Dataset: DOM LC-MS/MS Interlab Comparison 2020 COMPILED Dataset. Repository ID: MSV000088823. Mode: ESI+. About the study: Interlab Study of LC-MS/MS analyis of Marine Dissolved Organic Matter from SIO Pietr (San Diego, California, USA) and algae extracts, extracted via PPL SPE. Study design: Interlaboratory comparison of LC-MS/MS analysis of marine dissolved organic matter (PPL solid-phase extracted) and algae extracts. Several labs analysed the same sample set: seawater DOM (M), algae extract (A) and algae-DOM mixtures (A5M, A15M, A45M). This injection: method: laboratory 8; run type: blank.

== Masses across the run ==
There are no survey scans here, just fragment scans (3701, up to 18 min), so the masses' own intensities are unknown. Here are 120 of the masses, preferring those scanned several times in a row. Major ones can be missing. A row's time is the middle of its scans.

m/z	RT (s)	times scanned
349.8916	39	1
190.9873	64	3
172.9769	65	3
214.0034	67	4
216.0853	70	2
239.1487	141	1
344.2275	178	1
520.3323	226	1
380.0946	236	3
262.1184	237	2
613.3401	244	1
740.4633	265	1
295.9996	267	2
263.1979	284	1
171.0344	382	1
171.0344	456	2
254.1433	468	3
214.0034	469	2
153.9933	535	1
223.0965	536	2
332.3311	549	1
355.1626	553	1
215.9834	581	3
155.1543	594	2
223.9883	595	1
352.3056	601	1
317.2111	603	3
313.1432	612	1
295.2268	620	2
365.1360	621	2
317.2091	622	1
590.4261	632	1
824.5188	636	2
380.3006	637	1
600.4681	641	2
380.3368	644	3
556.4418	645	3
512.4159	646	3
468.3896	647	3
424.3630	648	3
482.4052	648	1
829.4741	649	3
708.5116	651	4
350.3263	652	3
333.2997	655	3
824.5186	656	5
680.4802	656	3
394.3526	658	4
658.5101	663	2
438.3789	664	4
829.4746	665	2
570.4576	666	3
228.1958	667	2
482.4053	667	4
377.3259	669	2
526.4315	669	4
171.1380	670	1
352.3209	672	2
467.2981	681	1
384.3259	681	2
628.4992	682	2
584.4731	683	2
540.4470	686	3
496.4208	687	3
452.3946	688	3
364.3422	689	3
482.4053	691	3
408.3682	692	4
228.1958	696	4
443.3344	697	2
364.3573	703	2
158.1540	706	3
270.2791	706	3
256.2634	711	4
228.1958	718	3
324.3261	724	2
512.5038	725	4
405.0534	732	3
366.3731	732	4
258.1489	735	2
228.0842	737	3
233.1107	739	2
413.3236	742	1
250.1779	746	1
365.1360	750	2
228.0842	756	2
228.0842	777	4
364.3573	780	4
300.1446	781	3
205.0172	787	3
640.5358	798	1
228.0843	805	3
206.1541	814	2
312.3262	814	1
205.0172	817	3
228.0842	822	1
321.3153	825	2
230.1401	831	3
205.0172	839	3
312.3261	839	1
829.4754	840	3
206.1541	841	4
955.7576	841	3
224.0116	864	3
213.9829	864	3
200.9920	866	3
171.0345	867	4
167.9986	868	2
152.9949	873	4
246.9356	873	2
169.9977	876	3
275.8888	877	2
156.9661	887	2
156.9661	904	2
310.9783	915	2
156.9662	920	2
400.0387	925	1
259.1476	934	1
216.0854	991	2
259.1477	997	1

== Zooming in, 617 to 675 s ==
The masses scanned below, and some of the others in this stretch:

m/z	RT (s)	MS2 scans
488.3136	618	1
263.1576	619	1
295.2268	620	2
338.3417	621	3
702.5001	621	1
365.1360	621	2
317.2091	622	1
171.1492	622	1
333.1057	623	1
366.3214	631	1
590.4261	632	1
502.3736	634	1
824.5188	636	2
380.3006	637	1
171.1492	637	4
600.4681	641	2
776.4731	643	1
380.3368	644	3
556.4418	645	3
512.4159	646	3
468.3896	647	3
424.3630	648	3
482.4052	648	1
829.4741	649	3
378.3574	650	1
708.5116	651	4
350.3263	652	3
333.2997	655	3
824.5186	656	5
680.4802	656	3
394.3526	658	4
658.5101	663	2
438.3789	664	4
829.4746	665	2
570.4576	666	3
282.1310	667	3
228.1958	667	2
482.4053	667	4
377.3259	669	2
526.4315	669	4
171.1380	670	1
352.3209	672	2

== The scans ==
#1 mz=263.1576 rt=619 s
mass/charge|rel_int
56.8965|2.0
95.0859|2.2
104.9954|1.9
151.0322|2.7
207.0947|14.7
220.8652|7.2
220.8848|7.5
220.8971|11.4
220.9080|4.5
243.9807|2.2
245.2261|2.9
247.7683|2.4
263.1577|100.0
Ion formula probably C15H23N2S+. This spectrum alone may not be enough to confirm it.

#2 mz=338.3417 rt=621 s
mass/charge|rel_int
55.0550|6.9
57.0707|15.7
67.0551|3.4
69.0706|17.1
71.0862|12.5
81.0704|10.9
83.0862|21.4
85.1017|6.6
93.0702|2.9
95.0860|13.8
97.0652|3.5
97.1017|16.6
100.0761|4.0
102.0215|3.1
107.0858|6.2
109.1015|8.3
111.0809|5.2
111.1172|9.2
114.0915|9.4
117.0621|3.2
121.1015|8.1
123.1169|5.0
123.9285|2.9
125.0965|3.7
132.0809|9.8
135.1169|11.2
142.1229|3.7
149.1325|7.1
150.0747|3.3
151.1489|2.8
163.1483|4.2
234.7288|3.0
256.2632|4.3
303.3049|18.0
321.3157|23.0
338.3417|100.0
C22H43NO, seen as [M+H]+: FA 22:1 amide.
Peak assignments:
  338.3417 C22H44NO+ precursor
  321.3157 C22H41O+ (NH3 lost)
  303.3049 C22H39+ (H2O + NH3 lost)
  149.1325 C11H17+
  135.1169 C10H15+
  121.1015 C9H13+
  114.0915 C6H12NO+
  111.1172 C8H15+
  109.1015 C8H13+
  107.0858 C8H11+
  100.0761 C5H10NO+
  97.1017 C7H13+
  95.0860 C7H11+
  93.0702 C7H9+
  83.0862 C6H11+
  81.0704 C6H9+
  71.0862 C5H11+
  69.0706 C5H9+
  57.0707 C4H9+
  55.0550 C4H7+

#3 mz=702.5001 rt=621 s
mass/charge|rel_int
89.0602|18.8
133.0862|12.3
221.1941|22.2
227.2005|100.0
Likely CCCCCCCCCCCC(=O)OCCOCCOCCOCCOCCOCCOCCOCCOCCOCCOCCO or a close isomer (C34H68O13, [M+NH4]+). Estimated probability 0.73.
Peak assignments:
  227.2005 C14H27O2+
  133.0862 C6H13O3+
  89.0602 C4H9O2+

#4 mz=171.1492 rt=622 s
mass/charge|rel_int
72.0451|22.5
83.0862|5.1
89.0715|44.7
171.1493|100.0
Ion C9H19N2O+, likely [M+H]+ of C9H18N2O; structure open. Estimated probability 0.90.
Ranked candidates for C9H18N2O [M+H]+:
  3-Cyclohexyl-1,1-dimethylurea, CN(C)C(=O)NC1CCCCC1, p=28%
  other, p=72%
Peak assignments:
  171.1493 C9H19N2O+ precursor
  89.0715 C3H9N2O+ (C6H10 lost)
  83.0862 C6H11+ (C3H8N2O lost)
  72.0451 C3H6NO+ (C6H13N lost)

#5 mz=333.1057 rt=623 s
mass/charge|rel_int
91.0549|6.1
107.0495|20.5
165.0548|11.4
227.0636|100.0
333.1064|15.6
Ion C20H17N2OS+, likely [M+H]+ of C20H16N2OS; structure open. Estimated probability 0.94. Likely class: Benzothiazoles.
Ranked candidates for C20H16N2OS [M+H]+:
  2-[[4-(1,3-benzothiazol-2-yl)anilino]methyl]phenol, Oc1ccccc1CNc1ccc(-c2nc3ccccc3s2)cc1, p=9%
  Oc1ccccc1CNc1ccccc1-c1nc2ccccc2s1 (in silico), p=6%
  other, p=85%
Peak assignments:
  333.1064 C20H17N2OS+ precursor
  227.0636 C13H11N2S+
  107.0495 C7H7O+
  91.0549 C7H7+

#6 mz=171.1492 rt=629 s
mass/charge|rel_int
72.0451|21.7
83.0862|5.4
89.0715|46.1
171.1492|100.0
Ion C9H19N2O+, likely [M+H]+ of C9H18N2O; structure open. Estimated probability 0.90.
Ranked candidates for C9H18N2O [M+H]+:
  3-Cyclohexyl-1,1-dimethylurea, CN(C)C(=O)NC1CCCCC1, p=28%
  other, p=72%
Peak assignments:
  171.1492 C9H19N2O+ precursor
  89.0715 C3H9N2O+ (C6H10 lost)
  83.0862 C6H11+ (C3H8N2O lost)
  72.0451 C3H6NO+ (C6H13N lost)

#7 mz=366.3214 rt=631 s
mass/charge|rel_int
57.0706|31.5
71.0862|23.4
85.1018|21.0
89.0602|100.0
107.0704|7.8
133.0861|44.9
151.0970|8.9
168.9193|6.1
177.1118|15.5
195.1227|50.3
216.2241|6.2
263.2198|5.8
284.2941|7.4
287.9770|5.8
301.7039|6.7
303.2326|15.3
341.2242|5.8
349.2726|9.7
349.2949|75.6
Losses from the precursor: NH3 to 349.2949. No confident formula. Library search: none.

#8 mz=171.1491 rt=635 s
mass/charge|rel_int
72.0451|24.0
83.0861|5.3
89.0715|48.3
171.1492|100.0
Ion C9H19N2O+, likely [M+H]+ of C9H18N2O; structure open. Estimated probability 0.90.
Ranked candidates for C9H18N2O [M+H]+:
  3-Cyclohexyl-1,1-dimethylurea, CN(C)C(=O)NC1CCCCC1, p=28%
  other, p=72%
Peak assignments:
  171.1492 C9H19N2O+ precursor
  89.0715 C3H9N2O+ (C6H10 lost)
  83.0861 C6H11+ (C3H8N2O lost)
  72.0451 C3H6NO+ (C6H13N lost)

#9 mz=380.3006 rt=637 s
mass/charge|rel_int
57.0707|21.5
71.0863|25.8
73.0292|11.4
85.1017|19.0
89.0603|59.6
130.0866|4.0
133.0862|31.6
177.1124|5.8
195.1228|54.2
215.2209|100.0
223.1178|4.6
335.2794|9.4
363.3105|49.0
Ion formula probably C19H42NO6+. Estimated probability 0.71.
Peak assignments:
  335.2794 C18H39O5+ (CH3NO lost)
  223.1178 C9H19O6+
  195.1228 C8H19O5+
  177.1124 C8H17O4+
  133.0862 C6H13O3+
  130.0866 C6H12NO2+
  89.0603 C4H9O2+
  85.1017 C6H13+
  73.0292 C3H5O2+
  71.0863 C5H11+
  57.0707 C4H9+

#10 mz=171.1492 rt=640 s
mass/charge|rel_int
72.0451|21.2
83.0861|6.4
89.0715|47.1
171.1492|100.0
Ion C9H19N2O+, likely [M+H]+ of C9H18N2O; structure open. Estimated probability 0.90.
Ranked candidates for C9H18N2O [M+H]+:
  3-Cyclohexyl-1,1-dimethylurea, CN(C)C(=O)NC1CCCCC1, p=28%
  other, p=72%
Peak assignments:
  171.1492 C9H19N2O+ precursor
  89.0715 C3H9N2O+ (C6H10 lost)
  83.0861 C6H11+ (C3H8N2O lost)
  72.0451 C3H6NO+ (C6H13N lost)

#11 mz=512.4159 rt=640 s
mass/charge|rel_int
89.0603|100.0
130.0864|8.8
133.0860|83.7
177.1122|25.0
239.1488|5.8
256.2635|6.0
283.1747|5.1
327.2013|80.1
Ion C26H58NO8+, likely [M+NH4]+ of C26H54O8; structure open. Estimated probability 0.95. Likely class: Organooxygen compounds.
Peak assignments:
  256.2635 C16H34NO+
  239.1488 C10H23O6+
  177.1122 C8H17O4+
  133.0860 C6H13O3+
  89.0603 C4H9O2+

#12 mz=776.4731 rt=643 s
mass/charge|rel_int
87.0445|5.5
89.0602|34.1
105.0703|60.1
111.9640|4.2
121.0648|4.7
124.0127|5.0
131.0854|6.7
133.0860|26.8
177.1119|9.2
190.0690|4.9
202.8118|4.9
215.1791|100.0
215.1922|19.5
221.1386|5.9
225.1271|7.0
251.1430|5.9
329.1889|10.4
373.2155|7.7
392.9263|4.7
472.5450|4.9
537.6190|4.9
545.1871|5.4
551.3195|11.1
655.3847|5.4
No confident formula. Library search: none.

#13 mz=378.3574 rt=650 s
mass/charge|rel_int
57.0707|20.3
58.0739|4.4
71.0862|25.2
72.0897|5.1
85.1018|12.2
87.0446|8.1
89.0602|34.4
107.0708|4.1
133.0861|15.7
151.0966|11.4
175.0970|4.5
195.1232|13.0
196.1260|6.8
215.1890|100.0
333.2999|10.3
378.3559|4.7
Losses from the precursor: C2H7N to 333.2999. No confident formula. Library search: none.

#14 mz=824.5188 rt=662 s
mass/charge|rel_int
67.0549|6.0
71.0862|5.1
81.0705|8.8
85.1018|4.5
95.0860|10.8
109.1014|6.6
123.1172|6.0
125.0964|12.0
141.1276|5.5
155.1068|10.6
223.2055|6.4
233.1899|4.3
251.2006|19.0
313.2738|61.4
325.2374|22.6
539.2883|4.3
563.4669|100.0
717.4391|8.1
No confident formula. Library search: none.

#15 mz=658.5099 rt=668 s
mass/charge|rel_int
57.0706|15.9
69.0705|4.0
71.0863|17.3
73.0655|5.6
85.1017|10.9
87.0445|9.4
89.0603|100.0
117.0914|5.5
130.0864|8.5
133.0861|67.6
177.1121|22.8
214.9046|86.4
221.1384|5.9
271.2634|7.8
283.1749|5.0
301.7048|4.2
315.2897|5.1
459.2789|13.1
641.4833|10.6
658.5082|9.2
Ion C33H72NO11+, likely [M+NH4]+ of C33H68O11; structure open. Estimated probability 0.99. Likely class: Organooxygen compounds.
Ranked candidates for C33H68O11 [M+NH4]+:
  C13-Alcohol-10-ethoxylate, CCCCCCCCCCCCCOCCOCCOCCOCCOCCOCCOCCOCCOCCOCCO, p=45%
  CC(C)CCCCCCCCCCOCCOCCOCCOCCOCCOCCOCCOCCOCCOCCO, p=11%
  other, p=44%
Peak assignments:
  658.5082 C33H72NO11+ precursor
  315.2897 C19H39O3+
  271.2634 C17H35O2+
  221.1384 C10H21O5+
  177.1121 C8H17O4+
  133.0861 C6H13O3+
  117.0914 C6H13O2+
  89.0603 C4H9O2+
  87.0445 C4H7O2+
  85.1017 C6H13+
  73.0655 C4H9O+
  71.0863 C5H11+
  69.0705 C5H9+
  57.0706 C4H9+

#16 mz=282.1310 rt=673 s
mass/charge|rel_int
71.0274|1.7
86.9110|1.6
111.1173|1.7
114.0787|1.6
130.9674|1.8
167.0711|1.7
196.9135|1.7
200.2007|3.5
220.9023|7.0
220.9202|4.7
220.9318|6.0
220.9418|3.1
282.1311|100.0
No confident formula. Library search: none.

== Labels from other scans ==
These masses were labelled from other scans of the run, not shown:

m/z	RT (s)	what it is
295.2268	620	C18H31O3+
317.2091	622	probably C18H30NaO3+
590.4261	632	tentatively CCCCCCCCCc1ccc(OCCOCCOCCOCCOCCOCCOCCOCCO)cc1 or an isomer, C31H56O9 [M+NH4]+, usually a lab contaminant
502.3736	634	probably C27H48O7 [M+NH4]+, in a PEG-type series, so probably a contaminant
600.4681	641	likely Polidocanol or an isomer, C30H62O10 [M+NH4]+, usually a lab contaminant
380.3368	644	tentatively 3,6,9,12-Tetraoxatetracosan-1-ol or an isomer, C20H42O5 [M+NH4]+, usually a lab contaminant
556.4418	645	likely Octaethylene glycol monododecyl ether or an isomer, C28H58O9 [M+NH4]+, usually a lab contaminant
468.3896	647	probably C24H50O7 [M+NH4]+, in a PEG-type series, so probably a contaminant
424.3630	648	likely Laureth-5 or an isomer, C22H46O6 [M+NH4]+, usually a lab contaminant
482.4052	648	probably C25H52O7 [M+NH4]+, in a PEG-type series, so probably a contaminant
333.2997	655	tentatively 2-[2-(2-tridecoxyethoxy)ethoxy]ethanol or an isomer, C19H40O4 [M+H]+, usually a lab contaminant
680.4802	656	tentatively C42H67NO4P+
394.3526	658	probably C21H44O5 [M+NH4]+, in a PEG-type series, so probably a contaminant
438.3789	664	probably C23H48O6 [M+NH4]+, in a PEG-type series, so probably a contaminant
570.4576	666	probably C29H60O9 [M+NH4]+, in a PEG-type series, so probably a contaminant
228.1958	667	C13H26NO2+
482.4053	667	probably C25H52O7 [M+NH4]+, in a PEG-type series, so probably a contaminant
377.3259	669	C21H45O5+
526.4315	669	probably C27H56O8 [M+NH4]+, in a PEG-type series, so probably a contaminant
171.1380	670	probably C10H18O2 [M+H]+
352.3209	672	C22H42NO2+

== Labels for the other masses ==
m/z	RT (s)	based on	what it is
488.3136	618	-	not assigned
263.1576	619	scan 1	tentatively C15H23N2S+
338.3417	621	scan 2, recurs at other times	putatively FA 22:1 amide, C22H43NO [M+H]+, usually a lab contaminant (perhaps background, or a peak's tail)
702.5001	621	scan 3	likely CCCCCCCCCCCC(=O)OCCOCCOCCOCCOCCOCCOCCOCCOCCOCCOCCO or an isomer, C34H68O13 [M+NH4]+, usually a lab contaminant
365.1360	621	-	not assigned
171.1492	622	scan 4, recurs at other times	probably C9H18N2O [M+H]+ (perhaps background, or a peak's tail)
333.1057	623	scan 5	probably C20H16N2OS [M+H]+
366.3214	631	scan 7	not assigned
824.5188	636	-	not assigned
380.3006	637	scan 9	tentatively C19H42NO6+
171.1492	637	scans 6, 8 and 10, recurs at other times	probably C9H18N2O [M+H]+ (perhaps background, or a peak's tail)
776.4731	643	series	probably a PEG-type polymer or detergent, one of a series with steps of C2H4O
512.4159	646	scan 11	probably C26H54O8 [M+NH4]+, in a PEG-type series, so probably a contaminant
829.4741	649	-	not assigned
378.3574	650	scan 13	not assigned
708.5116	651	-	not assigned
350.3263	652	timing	probably [M+NH4]+ of the molecule that gives 333.2997 (tentatively 2-[2-(2-tridecoxyethoxy)ethoxy]ethanol or an isomer), usually a lab contaminant
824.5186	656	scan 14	not assigned
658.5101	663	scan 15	probably C33H68O11 [M+NH4]+
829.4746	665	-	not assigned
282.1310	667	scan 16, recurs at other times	not assigned (perhaps background, or a peak's tail)

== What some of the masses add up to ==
- At 655 s, 2 masses probably come from one molecule, tentatively 2-[2-(2-tridecoxyethoxy)ethoxy]ethanol or an isomer (C19H40O4), usually a lab contaminant: 333.2997 [M+H]+ and 350.3263 [M+NH4]+.